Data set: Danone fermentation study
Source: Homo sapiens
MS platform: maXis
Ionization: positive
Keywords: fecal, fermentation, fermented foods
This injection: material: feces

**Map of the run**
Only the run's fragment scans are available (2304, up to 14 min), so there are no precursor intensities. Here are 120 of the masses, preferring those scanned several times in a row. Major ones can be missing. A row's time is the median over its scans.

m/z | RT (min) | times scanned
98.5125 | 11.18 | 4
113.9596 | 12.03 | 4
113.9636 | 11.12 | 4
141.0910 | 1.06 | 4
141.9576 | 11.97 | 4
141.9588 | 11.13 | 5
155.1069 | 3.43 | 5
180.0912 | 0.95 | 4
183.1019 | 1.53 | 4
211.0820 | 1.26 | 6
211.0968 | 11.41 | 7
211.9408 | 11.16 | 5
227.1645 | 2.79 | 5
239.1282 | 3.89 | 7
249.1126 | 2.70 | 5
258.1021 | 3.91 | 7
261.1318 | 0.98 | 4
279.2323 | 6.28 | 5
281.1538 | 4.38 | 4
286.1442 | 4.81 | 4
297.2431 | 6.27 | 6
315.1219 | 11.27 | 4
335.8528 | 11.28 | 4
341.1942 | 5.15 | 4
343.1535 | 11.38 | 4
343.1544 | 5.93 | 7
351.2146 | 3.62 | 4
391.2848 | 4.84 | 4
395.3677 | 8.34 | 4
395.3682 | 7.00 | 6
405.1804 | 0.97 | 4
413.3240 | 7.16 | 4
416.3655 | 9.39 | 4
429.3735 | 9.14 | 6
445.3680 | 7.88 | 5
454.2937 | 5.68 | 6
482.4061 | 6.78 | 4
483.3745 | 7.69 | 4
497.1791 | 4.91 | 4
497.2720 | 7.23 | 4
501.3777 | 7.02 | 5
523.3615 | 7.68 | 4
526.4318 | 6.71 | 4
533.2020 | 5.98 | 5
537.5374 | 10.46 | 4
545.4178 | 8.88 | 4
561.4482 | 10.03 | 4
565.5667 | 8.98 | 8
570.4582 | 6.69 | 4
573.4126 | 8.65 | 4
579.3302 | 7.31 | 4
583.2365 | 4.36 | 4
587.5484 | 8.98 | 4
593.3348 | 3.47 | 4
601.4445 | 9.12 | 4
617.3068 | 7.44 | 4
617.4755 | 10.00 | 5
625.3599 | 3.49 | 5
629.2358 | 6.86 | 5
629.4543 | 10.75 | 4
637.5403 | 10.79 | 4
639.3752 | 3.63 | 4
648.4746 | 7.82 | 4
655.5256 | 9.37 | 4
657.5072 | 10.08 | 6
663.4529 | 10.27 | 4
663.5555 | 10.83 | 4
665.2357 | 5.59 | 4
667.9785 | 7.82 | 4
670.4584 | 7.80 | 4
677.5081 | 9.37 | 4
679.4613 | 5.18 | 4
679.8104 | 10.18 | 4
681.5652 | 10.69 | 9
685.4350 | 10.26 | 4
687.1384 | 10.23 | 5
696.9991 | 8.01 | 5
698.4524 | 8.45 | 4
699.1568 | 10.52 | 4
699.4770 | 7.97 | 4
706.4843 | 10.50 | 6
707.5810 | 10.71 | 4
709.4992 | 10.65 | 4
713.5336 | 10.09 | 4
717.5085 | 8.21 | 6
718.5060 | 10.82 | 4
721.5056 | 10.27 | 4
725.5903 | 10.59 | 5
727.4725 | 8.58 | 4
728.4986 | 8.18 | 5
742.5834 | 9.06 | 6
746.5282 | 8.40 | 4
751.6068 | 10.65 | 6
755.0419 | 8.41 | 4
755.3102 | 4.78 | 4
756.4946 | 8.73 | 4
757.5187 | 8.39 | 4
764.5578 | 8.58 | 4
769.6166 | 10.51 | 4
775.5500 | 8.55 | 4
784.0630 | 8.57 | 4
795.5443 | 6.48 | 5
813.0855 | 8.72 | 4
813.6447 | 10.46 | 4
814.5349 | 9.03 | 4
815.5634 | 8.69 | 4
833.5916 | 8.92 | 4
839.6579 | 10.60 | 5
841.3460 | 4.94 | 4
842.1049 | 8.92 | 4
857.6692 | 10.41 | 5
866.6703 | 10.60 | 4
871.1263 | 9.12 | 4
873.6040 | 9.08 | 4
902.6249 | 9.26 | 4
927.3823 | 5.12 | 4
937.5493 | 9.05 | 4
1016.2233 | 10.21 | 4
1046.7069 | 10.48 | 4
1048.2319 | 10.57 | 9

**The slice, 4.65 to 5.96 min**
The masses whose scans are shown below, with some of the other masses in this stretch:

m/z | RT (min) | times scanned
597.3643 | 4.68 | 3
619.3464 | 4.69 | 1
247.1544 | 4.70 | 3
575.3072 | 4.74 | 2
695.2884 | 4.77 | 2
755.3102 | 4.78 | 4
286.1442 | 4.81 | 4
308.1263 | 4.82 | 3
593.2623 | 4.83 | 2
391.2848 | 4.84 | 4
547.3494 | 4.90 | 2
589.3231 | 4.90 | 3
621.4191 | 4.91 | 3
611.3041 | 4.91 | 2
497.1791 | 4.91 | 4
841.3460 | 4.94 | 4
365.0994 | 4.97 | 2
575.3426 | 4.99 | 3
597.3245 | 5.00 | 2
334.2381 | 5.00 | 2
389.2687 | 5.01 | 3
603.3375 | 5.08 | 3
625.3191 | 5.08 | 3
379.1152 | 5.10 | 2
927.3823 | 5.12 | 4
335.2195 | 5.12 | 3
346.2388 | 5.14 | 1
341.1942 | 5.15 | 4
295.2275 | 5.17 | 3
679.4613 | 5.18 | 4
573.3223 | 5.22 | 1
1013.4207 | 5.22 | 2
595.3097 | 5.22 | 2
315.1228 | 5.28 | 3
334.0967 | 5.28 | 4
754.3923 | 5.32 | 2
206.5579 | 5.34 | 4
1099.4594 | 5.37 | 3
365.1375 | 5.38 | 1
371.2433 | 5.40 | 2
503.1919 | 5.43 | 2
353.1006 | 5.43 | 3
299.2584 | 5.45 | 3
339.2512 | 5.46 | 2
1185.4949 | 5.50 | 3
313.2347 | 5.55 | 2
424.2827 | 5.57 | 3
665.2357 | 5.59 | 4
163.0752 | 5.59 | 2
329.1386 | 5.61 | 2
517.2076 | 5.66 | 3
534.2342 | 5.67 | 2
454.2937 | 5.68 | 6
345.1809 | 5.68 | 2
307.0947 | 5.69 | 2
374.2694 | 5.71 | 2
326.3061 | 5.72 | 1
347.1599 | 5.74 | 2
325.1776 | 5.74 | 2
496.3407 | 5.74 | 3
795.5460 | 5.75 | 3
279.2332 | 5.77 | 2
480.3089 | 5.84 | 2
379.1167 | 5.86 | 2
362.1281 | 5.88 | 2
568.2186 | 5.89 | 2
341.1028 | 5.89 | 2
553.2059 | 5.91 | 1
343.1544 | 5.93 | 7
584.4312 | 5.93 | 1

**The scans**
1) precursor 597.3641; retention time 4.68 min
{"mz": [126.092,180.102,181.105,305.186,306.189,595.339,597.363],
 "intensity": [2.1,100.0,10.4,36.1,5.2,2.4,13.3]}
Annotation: Likely Stercobilinogen, CCC1C(=O)NC(Cc2[nH]c(Cc3[nH]c(CC4NC(=O)C(C)C4CC)c(C)c3CCC(=O)O)c(CCC(=O)O)c2C)C1C (C33H48N4O6, [M+H]+). Likely class: Tetrapyrroles and derivatives.
Structure candidates for C33H48N4O6 [M+H]+, most likely first:
- Stercobilinogen, CCC1C(=O)NC(Cc2[nH]c(Cc3[nH]c(CC4NC(=O)C(C)C4CC)c(C)c3CCC(=O)O)c(CCC(=O)O)c2C)C1C: 0.72
- other: 0.28
Peak assignments:
- 597.363 precursor
- 305.186 C17H25N2O3+
- 180.102 C10H14NO2+

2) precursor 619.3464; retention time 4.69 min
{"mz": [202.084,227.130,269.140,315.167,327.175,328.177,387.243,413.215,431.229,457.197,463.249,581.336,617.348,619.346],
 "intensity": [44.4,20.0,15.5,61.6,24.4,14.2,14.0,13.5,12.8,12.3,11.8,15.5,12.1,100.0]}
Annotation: Elutes with scan 1, and together they fit one molecule, C33H48N4O6, as [M+H]+ there and [M+Na]+ here. Likely Stercobilinogen, CCC1C(=O)NC(Cc2[nH]c(Cc3[nH]c(CC4NC(=O)C(C)C4CC)c(C)c3CCC(=O)O)c(CCC(=O)O)c2C)C1C (C33H48N4O6, [M+Na]+). This scan alone may not settle the call.
Structure candidates for C33H48N4O6 [M+Na]+, most likely first:
- Stercobilinogen, CCC1C(=O)NC(Cc2[nH]c(Cc3[nH]c(CC4NC(=O)C(C)C4CC)c(C)c3CCC(=O)O)c(CCC(=O)O)c2C)C1C: 0.72
- other: 0.28
Peak assignments:
- 619.346 precursor
- 581.336 C32H45N4O6+ loss of CH3Na
- 413.215 C20H30N4NaO4+
- 328.177 C16H26NO6+
- 327.175 C24H23O+
- 315.167 C13H23N4O5+
- 227.130 C13H15N4+

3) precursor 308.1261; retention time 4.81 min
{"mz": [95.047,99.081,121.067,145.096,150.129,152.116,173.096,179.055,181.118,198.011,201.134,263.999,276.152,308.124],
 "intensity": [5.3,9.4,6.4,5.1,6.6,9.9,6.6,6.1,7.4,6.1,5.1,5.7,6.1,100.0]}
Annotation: Composition C17H19NNaO3+; not identified further. This ion alone may not settle the call.

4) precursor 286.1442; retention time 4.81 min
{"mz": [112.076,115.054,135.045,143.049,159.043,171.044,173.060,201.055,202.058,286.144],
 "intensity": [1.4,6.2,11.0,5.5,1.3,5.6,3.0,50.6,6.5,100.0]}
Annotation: [M+H]+ of Piperine (C17H19NO3); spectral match. C1CCCN(C(=O)C=CC=Cc2ccc3c(c2)OCO3)C1. Compound class: Alkaloids and derivatives.
Peak assignments:
- 286.144 precursor
- 201.055 C12H9O3+ from *C(=O)C=CC=Cc1ccc2c(c1)OCO2
- 173.060 C11H9O2+ from *C=CC=Cc1ccc2c(c1)OCO2
- 171.044 C11H7O2+
- 143.049 C10H7O+
- 135.045 C8H7O2+
- 115.054 C9H7+
- 112.076 C6H10NO+ from *C(=O)N1CCCCC1

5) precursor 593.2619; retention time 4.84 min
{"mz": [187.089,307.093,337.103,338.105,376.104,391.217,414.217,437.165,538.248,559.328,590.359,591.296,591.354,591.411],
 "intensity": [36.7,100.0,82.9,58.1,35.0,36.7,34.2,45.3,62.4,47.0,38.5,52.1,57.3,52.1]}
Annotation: Elutes with scan 4, and together they fit one molecule, C17H19NO3, as [M+H]+ there and [2M+Na]+ here. That would make the ion C34H38N2NaO6+.
Peak assignments:
- 437.165 C31H21N2O+
- 376.104 C19H17N2NaO5+•

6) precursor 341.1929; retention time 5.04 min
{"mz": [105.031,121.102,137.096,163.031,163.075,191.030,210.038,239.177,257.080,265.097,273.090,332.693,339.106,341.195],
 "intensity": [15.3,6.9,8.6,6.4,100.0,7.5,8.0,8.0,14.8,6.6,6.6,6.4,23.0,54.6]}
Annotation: Small ions: 121.102 C9H13+.

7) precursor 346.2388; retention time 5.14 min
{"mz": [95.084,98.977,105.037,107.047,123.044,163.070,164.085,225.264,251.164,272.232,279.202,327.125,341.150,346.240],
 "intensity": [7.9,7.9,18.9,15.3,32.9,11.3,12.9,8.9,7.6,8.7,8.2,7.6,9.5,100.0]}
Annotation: Best ion formula, uncertain: C21H32NO3+. This scan alone may not settle the call.

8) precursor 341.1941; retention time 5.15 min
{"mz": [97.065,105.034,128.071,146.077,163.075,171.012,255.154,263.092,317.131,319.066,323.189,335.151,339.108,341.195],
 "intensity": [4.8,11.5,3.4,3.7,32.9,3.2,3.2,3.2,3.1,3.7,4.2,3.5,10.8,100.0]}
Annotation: Best ion formula, uncertain: C18H29O6+. This scan alone may not settle the call.
Peak assignments:
- 341.195 precursor
- 163.075 C10H11O2+
- 105.034 C7H5O+
- 97.065 C6H9O+

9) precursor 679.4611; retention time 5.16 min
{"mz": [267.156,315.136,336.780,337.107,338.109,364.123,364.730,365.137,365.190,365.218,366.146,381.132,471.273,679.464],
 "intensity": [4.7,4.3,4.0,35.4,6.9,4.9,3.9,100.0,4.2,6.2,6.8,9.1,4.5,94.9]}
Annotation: Best ion formula, uncertain: C33H68NaO12+. This ion alone may not settle the call.

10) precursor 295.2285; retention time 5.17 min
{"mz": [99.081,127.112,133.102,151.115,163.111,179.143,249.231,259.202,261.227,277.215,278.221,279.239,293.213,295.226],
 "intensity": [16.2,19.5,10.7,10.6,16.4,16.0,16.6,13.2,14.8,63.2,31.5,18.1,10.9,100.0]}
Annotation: Composition C18H31O3+; not identified further. This scan alone may not settle the call.

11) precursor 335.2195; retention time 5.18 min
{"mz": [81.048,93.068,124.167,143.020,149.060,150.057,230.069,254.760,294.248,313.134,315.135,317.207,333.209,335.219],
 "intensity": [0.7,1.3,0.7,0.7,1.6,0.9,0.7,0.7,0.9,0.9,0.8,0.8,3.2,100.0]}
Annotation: Best ion formula, uncertain: C18H32NaO4+.

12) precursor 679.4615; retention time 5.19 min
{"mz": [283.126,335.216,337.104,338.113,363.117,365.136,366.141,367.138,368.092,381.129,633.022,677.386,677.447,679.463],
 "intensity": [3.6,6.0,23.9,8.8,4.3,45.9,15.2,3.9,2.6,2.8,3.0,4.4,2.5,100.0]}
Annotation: Best ion formula, uncertain: C33H68NaO12+. This ion alone may not settle the call.

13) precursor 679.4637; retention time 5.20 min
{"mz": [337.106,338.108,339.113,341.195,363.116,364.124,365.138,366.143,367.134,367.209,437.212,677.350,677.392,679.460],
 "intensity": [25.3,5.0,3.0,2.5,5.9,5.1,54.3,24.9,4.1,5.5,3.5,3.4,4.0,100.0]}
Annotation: Best ion formula, uncertain: C33H68NaO12+. This ion alone may not settle the call.

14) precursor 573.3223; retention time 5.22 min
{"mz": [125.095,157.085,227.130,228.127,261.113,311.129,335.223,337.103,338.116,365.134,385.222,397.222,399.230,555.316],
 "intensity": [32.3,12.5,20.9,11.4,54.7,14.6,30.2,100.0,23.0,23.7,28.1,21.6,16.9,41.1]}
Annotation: Neutral losses: H2O to 555.316.

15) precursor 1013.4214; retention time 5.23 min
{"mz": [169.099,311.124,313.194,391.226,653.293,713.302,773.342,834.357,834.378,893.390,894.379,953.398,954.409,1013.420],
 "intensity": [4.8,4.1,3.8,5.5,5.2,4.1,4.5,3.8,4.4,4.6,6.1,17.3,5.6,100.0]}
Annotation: Best ion formula, uncertain: C46H70NaO23+. This scan alone may not settle the call.
Peak assignments:
- 1013.420 precursor
- 953.398 C44H66NaO21+ loss of C2H4O2
- 894.379 C40H62O22+•
- 834.357 C38H58O20+•
- 653.293 C34H46NaO11+

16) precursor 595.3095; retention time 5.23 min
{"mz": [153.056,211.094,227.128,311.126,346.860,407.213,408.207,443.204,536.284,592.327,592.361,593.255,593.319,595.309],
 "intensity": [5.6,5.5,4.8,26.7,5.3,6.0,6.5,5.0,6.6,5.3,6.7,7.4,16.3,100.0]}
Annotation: Small ions: 153.056 C8H9O3+.

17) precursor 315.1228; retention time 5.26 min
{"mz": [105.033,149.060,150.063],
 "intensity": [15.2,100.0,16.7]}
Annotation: [M+H]+ of C18H18O5; best candidate, uncertain: Diethylene glycol dibenzoate, O=C(OCCOCCOC(=O)c1ccccc1)c1ccccc1.
Structure candidates for C18H18O5 [M+H]+, most likely first:
- Diethylene glycol dibenzoate, O=C(OCCOCCOC(=O)c1ccccc1)c1ccccc1: 0.62
- other: 0.38
Peak assignments:
- 149.060 C9H9O2+
- 105.033 C7H5O+

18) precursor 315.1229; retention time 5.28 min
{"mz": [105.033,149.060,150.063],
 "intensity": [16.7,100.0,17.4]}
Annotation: [M+H]+ of C18H18O5; best candidate, uncertain: Diethylene glycol dibenzoate, O=C(OCCOCCOC(=O)c1ccccc1)c1ccccc1.
Structure candidates for C18H18O5 [M+H]+, most likely first:
- Diethylene glycol dibenzoate, O=C(OCCOCCOC(=O)c1ccccc1)c1ccccc1: 0.62
- other: 0.38
Peak assignments:
- 149.060 C9H9O2+
- 105.033 C7H5O+

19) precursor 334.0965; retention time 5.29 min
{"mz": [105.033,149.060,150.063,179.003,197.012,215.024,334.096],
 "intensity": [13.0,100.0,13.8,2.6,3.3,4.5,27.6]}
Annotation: No annotation.

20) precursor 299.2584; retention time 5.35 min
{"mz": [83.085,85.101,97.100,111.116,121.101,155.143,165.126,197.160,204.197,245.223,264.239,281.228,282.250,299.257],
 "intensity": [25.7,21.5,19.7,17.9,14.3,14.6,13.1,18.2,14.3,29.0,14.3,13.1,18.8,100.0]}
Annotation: Best ion formula, uncertain: C18H35O3+.

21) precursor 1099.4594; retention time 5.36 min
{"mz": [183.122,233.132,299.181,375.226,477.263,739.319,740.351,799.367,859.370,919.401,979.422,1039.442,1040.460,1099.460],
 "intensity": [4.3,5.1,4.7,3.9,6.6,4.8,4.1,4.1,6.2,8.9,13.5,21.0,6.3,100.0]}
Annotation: Neutral losses: C2H4O2 to 1039.442, C6H12O6 to 919.401.

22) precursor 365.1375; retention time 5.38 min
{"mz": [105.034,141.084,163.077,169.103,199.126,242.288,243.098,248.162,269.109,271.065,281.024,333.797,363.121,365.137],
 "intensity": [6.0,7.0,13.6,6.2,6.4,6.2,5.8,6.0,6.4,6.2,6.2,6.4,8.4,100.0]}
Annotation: Best ion formula, uncertain: C20H22NaO5+. This scan alone may not settle the call.

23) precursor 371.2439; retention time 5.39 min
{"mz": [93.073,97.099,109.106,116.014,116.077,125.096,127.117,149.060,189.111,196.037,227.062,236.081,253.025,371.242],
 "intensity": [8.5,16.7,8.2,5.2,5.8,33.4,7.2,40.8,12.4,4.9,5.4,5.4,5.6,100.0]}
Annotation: Best ion formula, uncertain: C20H35O6+. This scan alone may not settle the call.

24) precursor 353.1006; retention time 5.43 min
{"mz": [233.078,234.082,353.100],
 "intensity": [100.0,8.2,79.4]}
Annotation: Best ion formula, uncertain: C18H18NaO6+.
Structure candidates for C18H18O6 [M+Na]+, most likely first:
- O=C(OCCOCCOC(=O)c1ccccc1O)c1ccccc1 (in silico): 0.13
- other: 0.87
Peak assignments:
- 353.100 precursor
- 233.078 C11H14NaO4+

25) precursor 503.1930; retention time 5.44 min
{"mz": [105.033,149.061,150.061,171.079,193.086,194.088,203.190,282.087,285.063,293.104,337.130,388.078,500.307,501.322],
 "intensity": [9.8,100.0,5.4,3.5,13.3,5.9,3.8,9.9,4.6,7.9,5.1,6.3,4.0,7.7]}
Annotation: Ion C26H31O10+, likely [M+H]+ of C26H30O10; structure open. This scan alone may not settle the call.
Structure candidates for C26H30O10 [M+H]+, most likely first:
- O=C(CCC(=O)OCCOCCOC(=O)c1ccccc1)OCCOCCOC(=O)c1ccccc1 (in silico): 0.20
- other: 0.80
Peak assignments:
- 337.130 C17H21O7+
- 293.104 C15H17O6+
- 193.086 C11H13O3+
- 149.061 C9H9O2+
- 105.033 C7H5O+

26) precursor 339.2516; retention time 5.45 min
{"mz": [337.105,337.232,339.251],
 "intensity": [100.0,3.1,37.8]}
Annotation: Best ion formula, uncertain: C18H36NaO4+. Much of the strong signal is not assigned to this ion.

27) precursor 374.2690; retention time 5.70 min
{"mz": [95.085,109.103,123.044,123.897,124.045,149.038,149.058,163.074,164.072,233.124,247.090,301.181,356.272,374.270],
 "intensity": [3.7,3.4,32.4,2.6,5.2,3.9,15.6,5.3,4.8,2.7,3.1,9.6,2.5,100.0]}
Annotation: Best ion formula, uncertain: C23H36NO3+.
Peak assignments:
- 374.270 precursor
- 301.181 C19H25O3+ loss of C4H11N
- 123.044 C7H7O2+
- 95.085 C7H11+

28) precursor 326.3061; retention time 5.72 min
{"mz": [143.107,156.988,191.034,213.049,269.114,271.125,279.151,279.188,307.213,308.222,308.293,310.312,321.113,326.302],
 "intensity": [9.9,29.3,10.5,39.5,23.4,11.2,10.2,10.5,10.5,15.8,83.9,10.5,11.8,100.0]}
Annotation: Small ions: 143.107 C8H15O2+.

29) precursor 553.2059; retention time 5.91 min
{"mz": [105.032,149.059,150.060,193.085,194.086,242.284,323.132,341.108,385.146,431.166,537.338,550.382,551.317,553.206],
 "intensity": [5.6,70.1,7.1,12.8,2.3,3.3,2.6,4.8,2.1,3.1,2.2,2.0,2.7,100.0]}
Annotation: Best ion formula, uncertain: C28H34NaO10+. This scan alone may not settle the call.
Structure candidates for C28H34O10 [M+Na]+, most likely first:
- O=C(CCCCC(=O)OCCOCCC(=O)Oc1ccccc1)OCCOCCOC(=O)c1ccccc1: 0.15
- bis[2-(2-benzoyloxyethoxy)ethyl] hexanedioate, O=C(CCCCC(=O)OCCOCCOC(=O)c1ccccc1)OCCOCCOC(=O)c1ccccc1: 0.12
- other: 0.73
Peak assignments:
- 553.206 precursor
- 431.166 C21H28NaO8+
- 193.085 C9H14NaO3+
- 149.059 C9H9O2+

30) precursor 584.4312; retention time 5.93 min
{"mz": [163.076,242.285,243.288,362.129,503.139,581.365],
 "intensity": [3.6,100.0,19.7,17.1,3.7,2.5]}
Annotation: Tentative formulas, best first: C36H58NO5+, score 0.26.

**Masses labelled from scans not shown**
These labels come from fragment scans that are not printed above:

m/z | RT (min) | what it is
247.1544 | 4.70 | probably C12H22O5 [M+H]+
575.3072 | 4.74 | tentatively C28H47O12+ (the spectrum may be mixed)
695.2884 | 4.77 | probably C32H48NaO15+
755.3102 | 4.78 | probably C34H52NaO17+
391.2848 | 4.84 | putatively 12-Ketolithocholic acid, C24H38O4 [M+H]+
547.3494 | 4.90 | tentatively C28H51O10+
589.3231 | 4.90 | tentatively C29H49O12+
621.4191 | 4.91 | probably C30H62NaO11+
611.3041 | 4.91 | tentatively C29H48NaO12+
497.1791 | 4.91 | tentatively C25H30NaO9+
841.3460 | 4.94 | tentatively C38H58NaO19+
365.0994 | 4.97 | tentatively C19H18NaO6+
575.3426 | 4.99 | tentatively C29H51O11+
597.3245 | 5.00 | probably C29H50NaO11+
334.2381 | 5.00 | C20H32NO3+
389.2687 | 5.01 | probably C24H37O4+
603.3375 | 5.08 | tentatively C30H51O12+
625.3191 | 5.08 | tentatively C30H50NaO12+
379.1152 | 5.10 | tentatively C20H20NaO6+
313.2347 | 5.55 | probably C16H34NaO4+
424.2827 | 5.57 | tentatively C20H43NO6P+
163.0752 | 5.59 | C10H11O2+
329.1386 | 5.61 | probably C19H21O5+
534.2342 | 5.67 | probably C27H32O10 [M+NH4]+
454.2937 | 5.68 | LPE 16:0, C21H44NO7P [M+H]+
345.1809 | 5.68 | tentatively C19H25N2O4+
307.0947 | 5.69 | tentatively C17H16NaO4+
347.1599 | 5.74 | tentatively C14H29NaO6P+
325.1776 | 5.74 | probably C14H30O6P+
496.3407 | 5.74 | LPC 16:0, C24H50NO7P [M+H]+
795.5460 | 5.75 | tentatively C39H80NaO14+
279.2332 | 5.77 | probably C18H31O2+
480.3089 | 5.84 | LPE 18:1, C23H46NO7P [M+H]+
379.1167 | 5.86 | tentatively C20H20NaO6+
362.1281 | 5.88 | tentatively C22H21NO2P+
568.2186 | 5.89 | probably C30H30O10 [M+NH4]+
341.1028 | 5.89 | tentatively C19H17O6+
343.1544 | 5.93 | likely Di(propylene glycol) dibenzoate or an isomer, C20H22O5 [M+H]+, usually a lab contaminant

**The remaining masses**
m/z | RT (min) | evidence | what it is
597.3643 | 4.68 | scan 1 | likely Stercobilinogen, C33H48N4O6 [M+H]+
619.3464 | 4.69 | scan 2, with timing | probably [M+Na]+ of the molecule that gives 597.3643 (likely Stercobilinogen)
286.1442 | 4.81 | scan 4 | putatively Piperine, C17H19NO3 [M+H]+
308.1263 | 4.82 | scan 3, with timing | probably [M+Na]+ of the molecule that gives 286.1442 (putatively Piperine)
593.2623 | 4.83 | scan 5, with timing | probably [2M+Na]+ of the molecule that gives 286.1442 (putatively Piperine)
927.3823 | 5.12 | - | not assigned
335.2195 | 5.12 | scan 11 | tentatively C18H32NaO4+
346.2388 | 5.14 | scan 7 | tentatively C21H32NO3+
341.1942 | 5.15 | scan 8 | tentatively C18H29O6+
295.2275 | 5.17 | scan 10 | probably C18H31O3+
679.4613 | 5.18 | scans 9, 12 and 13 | tentatively C33H68NaO12+
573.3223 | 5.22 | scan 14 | not assigned
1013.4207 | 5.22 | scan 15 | tentatively C46H70NaO23+
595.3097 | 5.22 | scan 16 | not assigned
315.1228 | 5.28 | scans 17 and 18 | tentatively Diethylene glycol dibenzoate, C18H18O5 [M+H]+, usually a lab contaminant
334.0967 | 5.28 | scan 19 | not assigned
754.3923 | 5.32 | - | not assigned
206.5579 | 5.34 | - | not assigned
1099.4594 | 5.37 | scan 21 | not assigned
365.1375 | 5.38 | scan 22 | tentatively C20H22NaO5+
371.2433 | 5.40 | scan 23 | tentatively C20H35O6+
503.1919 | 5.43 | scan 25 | probably C26H30O10 [M+H]+
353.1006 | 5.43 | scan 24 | tentatively C18H18NaO6+
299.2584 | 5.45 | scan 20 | tentatively C18H35O3+
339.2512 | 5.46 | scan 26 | tentatively C18H36NaO4+ (the spectrum may be mixed)
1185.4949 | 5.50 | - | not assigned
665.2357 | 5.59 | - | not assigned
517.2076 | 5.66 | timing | probably [M+H]+ of the molecule that gives 534.2342 (C27H32O10)
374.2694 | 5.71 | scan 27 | tentatively C23H36NO3+
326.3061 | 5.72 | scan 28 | not assigned
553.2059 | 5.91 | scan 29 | tentatively C28H34NaO10+
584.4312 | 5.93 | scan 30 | not assigned

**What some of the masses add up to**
- At 4.68 min, 2 masses probably come from one molecule, likely Stercobilinogen (C33H48N4O6): 597.3643 [M+H]+ and 619.3464 [M+Na]+.
- At 4.81 min, 3 masses probably come from one molecule, putatively Piperine (C17H19NO3): 286.1442 [M+H]+, 308.1263 [M+Na]+ and 593.2623 [2M+Na]+.
- At 5.67 min, 2 masses probably come from one molecule, C27H32O10: 534.2342 [M+NH4]+ and 517.2076 [M+H]+.